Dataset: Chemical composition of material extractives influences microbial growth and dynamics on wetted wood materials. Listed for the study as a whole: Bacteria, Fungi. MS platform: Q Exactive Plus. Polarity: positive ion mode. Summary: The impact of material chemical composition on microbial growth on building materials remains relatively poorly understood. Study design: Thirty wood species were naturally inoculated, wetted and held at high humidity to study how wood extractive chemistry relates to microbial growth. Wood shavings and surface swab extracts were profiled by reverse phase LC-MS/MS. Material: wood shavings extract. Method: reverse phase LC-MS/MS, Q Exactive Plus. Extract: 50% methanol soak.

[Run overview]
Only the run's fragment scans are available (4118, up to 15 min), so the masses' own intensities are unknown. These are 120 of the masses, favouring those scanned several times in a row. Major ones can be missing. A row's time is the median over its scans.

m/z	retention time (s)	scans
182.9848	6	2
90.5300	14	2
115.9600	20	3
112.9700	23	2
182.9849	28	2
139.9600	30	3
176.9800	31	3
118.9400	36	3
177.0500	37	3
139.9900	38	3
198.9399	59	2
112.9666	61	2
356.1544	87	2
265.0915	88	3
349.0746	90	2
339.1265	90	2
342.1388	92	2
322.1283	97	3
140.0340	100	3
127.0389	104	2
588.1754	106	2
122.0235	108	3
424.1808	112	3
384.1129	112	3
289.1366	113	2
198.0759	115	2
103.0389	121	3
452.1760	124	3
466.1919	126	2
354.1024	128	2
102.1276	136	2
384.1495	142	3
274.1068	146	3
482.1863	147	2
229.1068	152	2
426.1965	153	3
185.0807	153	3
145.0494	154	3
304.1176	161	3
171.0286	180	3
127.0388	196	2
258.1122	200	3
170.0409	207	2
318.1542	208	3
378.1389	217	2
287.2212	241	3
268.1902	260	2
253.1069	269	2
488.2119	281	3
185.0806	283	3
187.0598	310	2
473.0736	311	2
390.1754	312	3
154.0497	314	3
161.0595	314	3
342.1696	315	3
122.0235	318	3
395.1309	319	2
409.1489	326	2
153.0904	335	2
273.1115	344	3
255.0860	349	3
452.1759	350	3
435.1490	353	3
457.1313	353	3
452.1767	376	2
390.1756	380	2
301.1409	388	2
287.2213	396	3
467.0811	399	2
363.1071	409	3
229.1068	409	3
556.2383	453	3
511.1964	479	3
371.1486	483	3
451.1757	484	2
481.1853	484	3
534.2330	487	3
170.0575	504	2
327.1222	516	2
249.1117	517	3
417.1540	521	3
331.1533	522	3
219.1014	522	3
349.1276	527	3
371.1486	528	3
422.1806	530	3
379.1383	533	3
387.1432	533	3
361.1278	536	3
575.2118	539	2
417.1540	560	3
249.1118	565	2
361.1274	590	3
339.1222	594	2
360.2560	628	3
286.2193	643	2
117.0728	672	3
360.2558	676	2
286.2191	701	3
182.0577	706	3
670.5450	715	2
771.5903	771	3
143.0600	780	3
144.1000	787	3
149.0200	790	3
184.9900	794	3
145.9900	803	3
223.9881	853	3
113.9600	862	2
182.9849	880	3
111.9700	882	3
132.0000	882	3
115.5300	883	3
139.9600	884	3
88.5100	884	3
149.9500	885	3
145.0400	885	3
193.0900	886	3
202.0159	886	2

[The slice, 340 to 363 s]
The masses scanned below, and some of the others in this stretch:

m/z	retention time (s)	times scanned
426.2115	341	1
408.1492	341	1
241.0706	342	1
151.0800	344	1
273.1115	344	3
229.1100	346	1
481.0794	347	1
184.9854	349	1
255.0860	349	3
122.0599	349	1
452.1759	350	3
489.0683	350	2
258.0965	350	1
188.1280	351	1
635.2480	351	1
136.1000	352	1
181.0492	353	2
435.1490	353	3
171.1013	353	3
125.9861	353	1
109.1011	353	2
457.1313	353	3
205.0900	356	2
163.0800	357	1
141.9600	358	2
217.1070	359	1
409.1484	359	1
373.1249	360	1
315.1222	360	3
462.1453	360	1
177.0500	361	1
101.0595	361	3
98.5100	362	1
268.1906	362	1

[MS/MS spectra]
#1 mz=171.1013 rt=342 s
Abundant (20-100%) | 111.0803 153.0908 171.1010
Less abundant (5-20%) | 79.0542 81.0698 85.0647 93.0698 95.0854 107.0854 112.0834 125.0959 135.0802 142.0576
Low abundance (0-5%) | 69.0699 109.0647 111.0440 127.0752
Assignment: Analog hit: 6-[(2Z)-pent-2-en-1-yl]oxan-2-one | CCC=CCC1CCCC(=O)O1 | [M+H]+ | delta +1.9793 | +O -CH2. That gives C9H14O3 ([M+H]+). The link is tentative.
Peak assignments:
  69.0699 C5H9+
  79.0542 C6H7+ (loss of C3H8O3)
  81.0698 C6H9+ (loss of C3H6O3)
  85.0647 C5H9O+ (loss of C4H6O2)
  93.0698 C7H9+ (loss of C2H6O3)
  95.0854 C7H11+ (loss of C2H4O3)
  107.0854 C8H11+ (loss of CH2O2 + H2O)
  109.0647 C7H9O+ (loss of C2H6O2)
  111.0440 C6H7O2+ (loss of C3H8O)
  111.0803 C7H11O+ (loss of C2H4O2)
  125.0959 C8H13O+ (loss of CH2O2)
  127.0752 C7H11O2+ (loss of C2H4O)
  135.0802 C9H11O+ (loss of 2 H2O)
  153.0908 C9H13O2+ (loss of H2O)
  171.1010 C9H15O3+ (precursor)

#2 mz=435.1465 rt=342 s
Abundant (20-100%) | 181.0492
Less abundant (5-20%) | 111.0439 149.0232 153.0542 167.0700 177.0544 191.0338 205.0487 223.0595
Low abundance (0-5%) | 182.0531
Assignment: C18H27O12+; most likely C18H26O12 as [M+H]+. No structure assigned. (p = 0.99). Class: Prenol lipids.
Peak assignments:
  111.0439 C6H7O2+
  149.0232 C8H5O3+
  153.0542 C8H9O3+
  167.0700 C9H11O3+
  177.0544 C10H9O3+
  181.0492 C9H9O4+
  191.0338 C10H7O4+
  205.0487 C11H9O4+
  223.0595 C11H11O5+
Candidates for C18H26O12 [M+H]+, with the chance of each:
  COC(=O)CC1C(C(=O)OC)=COC(OC2OC(CO)C(O)C(O)C2O)C1=CCO, p=0.24
  other, p=0.76

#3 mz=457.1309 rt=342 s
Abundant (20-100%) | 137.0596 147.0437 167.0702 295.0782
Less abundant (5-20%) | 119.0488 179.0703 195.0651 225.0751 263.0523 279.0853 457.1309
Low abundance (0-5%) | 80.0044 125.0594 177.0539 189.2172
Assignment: Elutes with scan 2, and the two masses fit one molecule, C18H26O12, as [M+H]+ there and [M+Na]+ here. So this ion is probably C18H26NaO12+.
Peak assignments:
  119.0488 C8H7O+
  125.0594 C7H9O2+
  137.0596 C8H9O2+
  147.0437 C9H7O2+
  167.0702 C9H11O3+
  177.0539 C10H9O3+
  179.0703 C10H11O3+
  195.0651 C10H11O4+
  225.0751 C11H13O5+
  263.0523 C11H12NaO6+
  279.0853 C14H15O6+
  295.0782 C12H16NaO7+
  457.1309 C18H26NaO12+ (precursor)
Candidates for C18H26O12 [M+Na]+, with the chance of each:
  COC(=O)CC1C(C(=O)OC)=COC(OC2OC(CO)C(O)C(O)C2O)C1=CCO, p=0.33
  other, p=0.67

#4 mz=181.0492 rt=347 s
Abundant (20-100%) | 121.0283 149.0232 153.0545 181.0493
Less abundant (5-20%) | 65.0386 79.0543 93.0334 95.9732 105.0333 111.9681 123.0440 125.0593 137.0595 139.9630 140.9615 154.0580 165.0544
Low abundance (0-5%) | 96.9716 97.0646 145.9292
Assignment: Composition C9H9O4+; not identified further. (p = 1.00).
Peak assignments:
  65.0386 C5H5+
  79.0543 C6H7+
  93.0334 C6H5O+ (loss of C3H4O3)
  97.0646 C6H9O+ (loss of C3O3)
  105.0333 C7H5O+ (loss of C2H4O3)
  121.0283 C7H5O2+ (loss of C2H4O2)
  123.0440 C7H7O2+ (loss of C2H2O2)
  125.0593 C7H9O2+ (loss of C2O2)
  137.0595 C8H9O2+ (loss of CO2)
  149.0232 C8H5O3+ (loss of CH4O)
  153.0545 C8H9O3+ (loss of CO)
  181.0493 C9H9O4+ (precursor)

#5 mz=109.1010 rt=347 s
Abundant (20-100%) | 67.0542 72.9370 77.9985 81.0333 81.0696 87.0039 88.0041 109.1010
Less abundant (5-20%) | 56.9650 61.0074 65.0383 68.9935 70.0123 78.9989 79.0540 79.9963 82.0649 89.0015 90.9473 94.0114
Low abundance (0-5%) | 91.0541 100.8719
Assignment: Best ion formula, uncertain: C8H13+.

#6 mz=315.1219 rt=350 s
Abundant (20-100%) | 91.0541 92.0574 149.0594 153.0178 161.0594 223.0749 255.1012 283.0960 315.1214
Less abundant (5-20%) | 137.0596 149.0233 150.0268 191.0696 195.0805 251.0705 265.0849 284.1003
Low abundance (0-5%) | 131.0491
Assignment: C18H19O5+; most likely C18H18O5 as [M+H]+. No structure assigned. (p = 0.74).
Peak assignments:
  91.0541 C7H7+
  131.0491 C9H7O+
  137.0596 C8H9O2+
  149.0233 C8H5O3+
  149.0594 C9H9O2+
  153.0178 C7H5O4+
  161.0594 C10H9O2+
  191.0696 C11H11O3+
  195.0805 C14H11O+
  223.0749 C15H11O2+ (loss of C3H8O3)
  251.0705 C16H11O3+
  255.1012 C16H15O3+ (loss of C2H4O2)
  265.0849 C17H13O3+
  283.0960 C17H15O4+ (loss of CH4O)
  315.1214 C18H19O5+ (precursor)

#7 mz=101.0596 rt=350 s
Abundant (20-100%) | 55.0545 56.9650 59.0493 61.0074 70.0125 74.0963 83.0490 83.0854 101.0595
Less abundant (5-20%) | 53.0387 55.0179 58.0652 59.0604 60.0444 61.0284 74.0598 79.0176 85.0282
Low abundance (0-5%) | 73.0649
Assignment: Composition C5H9O2+; not identified further. May be an in-source fragment. (p = 1.00).
Peak assignments:
  53.0387 C4H5+ (loss of CH4O2)
  55.0179 C3H3O+ (loss of C2H6O)
  55.0545 C4H7+ (loss of CH2O2)
  59.0493 C3H7O+ (loss of C2H2O)
  61.0284 C2H5O2+ (loss of C3H4)
  73.0649 C4H9O+ (loss of CO)
  83.0490 C5H7O+ (loss of H2O)
  85.0282 C4H5O2+ (loss of CH4)
  101.0595 C5H9O2+ (precursor)

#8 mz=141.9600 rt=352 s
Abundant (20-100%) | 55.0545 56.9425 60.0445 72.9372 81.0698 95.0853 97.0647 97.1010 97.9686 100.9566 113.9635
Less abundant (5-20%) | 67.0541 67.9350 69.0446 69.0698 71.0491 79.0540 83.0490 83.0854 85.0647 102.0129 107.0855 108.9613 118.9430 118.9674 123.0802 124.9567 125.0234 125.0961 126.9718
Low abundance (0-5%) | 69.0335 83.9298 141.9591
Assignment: No formula scored well. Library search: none.

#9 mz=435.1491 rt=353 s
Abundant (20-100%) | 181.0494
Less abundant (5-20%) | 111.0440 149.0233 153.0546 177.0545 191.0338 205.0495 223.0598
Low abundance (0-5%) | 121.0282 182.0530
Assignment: C18H27O12+; most likely C18H26O12 as [M+H]+. No structure assigned. (p = 0.99). Class: Prenol lipids.
Peak assignments:
  111.0440 C6H7O2+
  121.0282 C7H5O2+
  149.0233 C8H5O3+
  153.0546 C8H9O3+
  177.0545 C10H9O3+
  181.0494 C9H9O4+
  191.0338 C10H7O4+
  205.0495 C11H9O4+
  223.0598 C11H11O5+
Candidates for C18H26O12 [M+H]+, with the chance of each:
  COC(=O)CC1C(C(=O)OC)=COC(OC2OC(CO)C(O)C(O)C2O)C1=CCO, p=0.24
  other, p=0.76

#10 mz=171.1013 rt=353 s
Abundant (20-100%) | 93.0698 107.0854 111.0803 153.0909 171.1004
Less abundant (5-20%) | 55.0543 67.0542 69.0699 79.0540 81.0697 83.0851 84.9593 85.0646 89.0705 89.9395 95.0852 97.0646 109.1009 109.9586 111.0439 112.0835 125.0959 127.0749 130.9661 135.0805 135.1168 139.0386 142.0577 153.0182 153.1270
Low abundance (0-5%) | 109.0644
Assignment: Composition C9H15O3+; not identified further. (p = 1.00).
Peak assignments:
  55.0543 C4H7+
  67.0542 C5H7+
  69.0699 C5H9+
  79.0540 C6H7+ (loss of C3H8O3)
  81.0697 C6H9+ (loss of C3H6O3)
  83.0851 C6H11+ (loss of C3H4O3)
  85.0646 C5H9O+ (loss of C4H6O2)
  93.0698 C7H9+ (loss of C2H6O3)
  95.0852 C7H11+ (loss of C2H4O3)
  97.0646 C6H9O+ (loss of C3H6O2)
  107.0854 C8H11+ (loss of CH2O2 + H2O)
  109.0644 C7H9O+ (loss of C2H6O2)
  109.1009 C8H13+ (loss of CH2O3)
  111.0439 C6H7O2+ (loss of C3H8O)
  111.0803 C7H11O+ (loss of C2H4O2)
  125.0959 C8H13O+ (loss of CH2O2)
  127.0749 C7H11O2+ (loss of C2H4O)
  135.0805 C9H11O+ (loss of 2 H2O)
  153.0909 C9H13O2+ (loss of H2O)
  171.1004 C9H15O3+ (precursor)

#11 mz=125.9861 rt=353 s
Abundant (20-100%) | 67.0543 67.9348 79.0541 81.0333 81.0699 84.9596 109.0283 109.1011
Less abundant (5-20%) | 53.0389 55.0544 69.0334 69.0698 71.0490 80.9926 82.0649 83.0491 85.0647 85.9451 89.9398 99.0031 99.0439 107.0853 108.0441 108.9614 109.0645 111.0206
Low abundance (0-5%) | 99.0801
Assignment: No formula scored well. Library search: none.

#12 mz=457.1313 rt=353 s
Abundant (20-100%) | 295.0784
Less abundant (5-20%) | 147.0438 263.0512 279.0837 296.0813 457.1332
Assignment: Appears at about the same time as scan 2, and together they fit one molecule, C18H26O12, as [M+H]+ there and [M+Na]+ here. So this ion is probably C18H26NaO12+.
Peak assignments:
  147.0438 C9H7O2+
  263.0512 C11H12NaO6+
  279.0837 C12H16NaO6+
  295.0784 C12H16NaO7+
  457.1332 C18H26NaO12+ (precursor)
Candidates for C18H26O12 [M+Na]+, with the chance of each:
  COC(=O)CC1C(C(=O)OC)=COC(OC2OC(CO)C(O)C(O)C2O)C1=CCO, p=0.40
  other, p=0.60

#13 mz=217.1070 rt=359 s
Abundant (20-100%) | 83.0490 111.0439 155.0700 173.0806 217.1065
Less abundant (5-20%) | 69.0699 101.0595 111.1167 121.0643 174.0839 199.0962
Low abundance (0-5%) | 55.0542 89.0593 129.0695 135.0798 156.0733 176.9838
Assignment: Composition C10H17O5+; not identified further. (p = 0.99).
Peak assignments:
  55.0542 C4H7+
  69.0699 C5H9+
  83.0490 C5H7O+
  89.0593 C4H9O2+
  101.0595 C5H9O2+
  111.0439 C6H7O2+
  111.1167 C8H15+
  121.0643 C8H9O+
  135.0798 C9H11O+
  155.0700 C8H11O3+ (loss of C2H6O2)
  173.0806 C8H13O4+ (loss of C2H4O)
  199.0962 C10H15O4+ (loss of H2O)
  217.1065 C10H17O5+ (precursor)

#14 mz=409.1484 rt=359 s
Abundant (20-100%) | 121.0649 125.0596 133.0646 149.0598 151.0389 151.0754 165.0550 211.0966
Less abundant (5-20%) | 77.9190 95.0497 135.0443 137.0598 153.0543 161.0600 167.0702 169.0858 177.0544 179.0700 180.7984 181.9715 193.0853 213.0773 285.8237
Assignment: C20H25O9+; most likely C20H24O9 as [M+H]+. No structure assigned. (p = 0.95).
Peak assignments:
  95.0497 C6H7O+
  121.0649 C8H9O+
  125.0596 C7H9O2+
  133.0646 C9H9O+
  135.0443 C8H7O2+
  137.0598 C8H9O2+
  149.0598 C9H9O2+
  151.0389 C8H7O3+
  151.0754 C9H11O2+
  153.0543 C8H9O3+
  161.0600 C10H9O2+
  165.0550 C9H9O3+
  167.0702 C9H11O3+
  169.0858 C9H13O3+
  177.0544 C10H9O3+
  179.0700 C10H11O3+
  193.0853 C11H13O3+
  211.0966 C11H15O4+

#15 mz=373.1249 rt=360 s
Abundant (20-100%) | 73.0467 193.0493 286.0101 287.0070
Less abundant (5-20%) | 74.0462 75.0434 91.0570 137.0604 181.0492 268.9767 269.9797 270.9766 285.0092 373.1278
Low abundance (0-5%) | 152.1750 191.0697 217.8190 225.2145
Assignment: Reads as siloxane background ion. (p = 0.95)

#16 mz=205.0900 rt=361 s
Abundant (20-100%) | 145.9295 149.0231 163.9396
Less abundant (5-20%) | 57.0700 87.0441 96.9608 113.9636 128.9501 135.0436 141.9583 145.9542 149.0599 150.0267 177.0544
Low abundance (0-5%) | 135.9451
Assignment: Small ions: 87.0441 C4H7O2+, 57.0700 C4H9+. No formula scored well. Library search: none.

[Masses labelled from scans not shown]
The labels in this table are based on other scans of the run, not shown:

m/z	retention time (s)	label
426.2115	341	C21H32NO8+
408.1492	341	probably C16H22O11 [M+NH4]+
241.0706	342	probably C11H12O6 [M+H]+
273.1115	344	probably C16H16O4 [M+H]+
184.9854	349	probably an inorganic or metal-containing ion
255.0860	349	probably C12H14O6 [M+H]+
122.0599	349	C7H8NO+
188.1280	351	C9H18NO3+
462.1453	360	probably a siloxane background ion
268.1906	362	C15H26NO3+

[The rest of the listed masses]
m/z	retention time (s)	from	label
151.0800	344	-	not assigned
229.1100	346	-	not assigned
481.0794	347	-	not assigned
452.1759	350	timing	probably [M+NH4]+ of the molecule that gives 435.1490 (C18H26O12)
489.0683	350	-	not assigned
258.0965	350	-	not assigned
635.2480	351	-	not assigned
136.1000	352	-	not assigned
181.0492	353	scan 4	C9H9O4+
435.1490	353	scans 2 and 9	probably C18H26O12 [M+H]+
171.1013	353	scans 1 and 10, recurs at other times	probably C9H14O3 [M+H]+ (perhaps background, or a peak's tail)
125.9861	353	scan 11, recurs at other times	not assigned (perhaps background, or a peak's tail)
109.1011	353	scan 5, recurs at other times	tentatively C8H13+ (perhaps background, or a peak's tail)
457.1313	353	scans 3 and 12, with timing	probably [M+Na]+ of the molecule that gives 435.1490 (C18H26O12)
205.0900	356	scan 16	not assigned
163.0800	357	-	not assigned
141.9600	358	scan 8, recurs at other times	not assigned (perhaps background, or a peak's tail)
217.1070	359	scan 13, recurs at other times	C10H17O5+ (perhaps background, or a peak's tail)
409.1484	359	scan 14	probably C20H24O9 [M+H]+
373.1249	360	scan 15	probably a siloxane background ion
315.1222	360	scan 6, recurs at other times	probably C18H18O5 [M+H]+ (perhaps background, or a peak's tail)
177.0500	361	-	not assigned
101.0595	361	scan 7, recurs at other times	C5H9O2+ (perhaps background, or a peak's tail)
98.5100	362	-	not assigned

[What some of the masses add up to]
- At 353 s, 3 masses probably come from one molecule, C18H26O12: 435.1490 [M+H]+, 457.1313 [M+Na]+ and 452.1759 [M+NH4]+.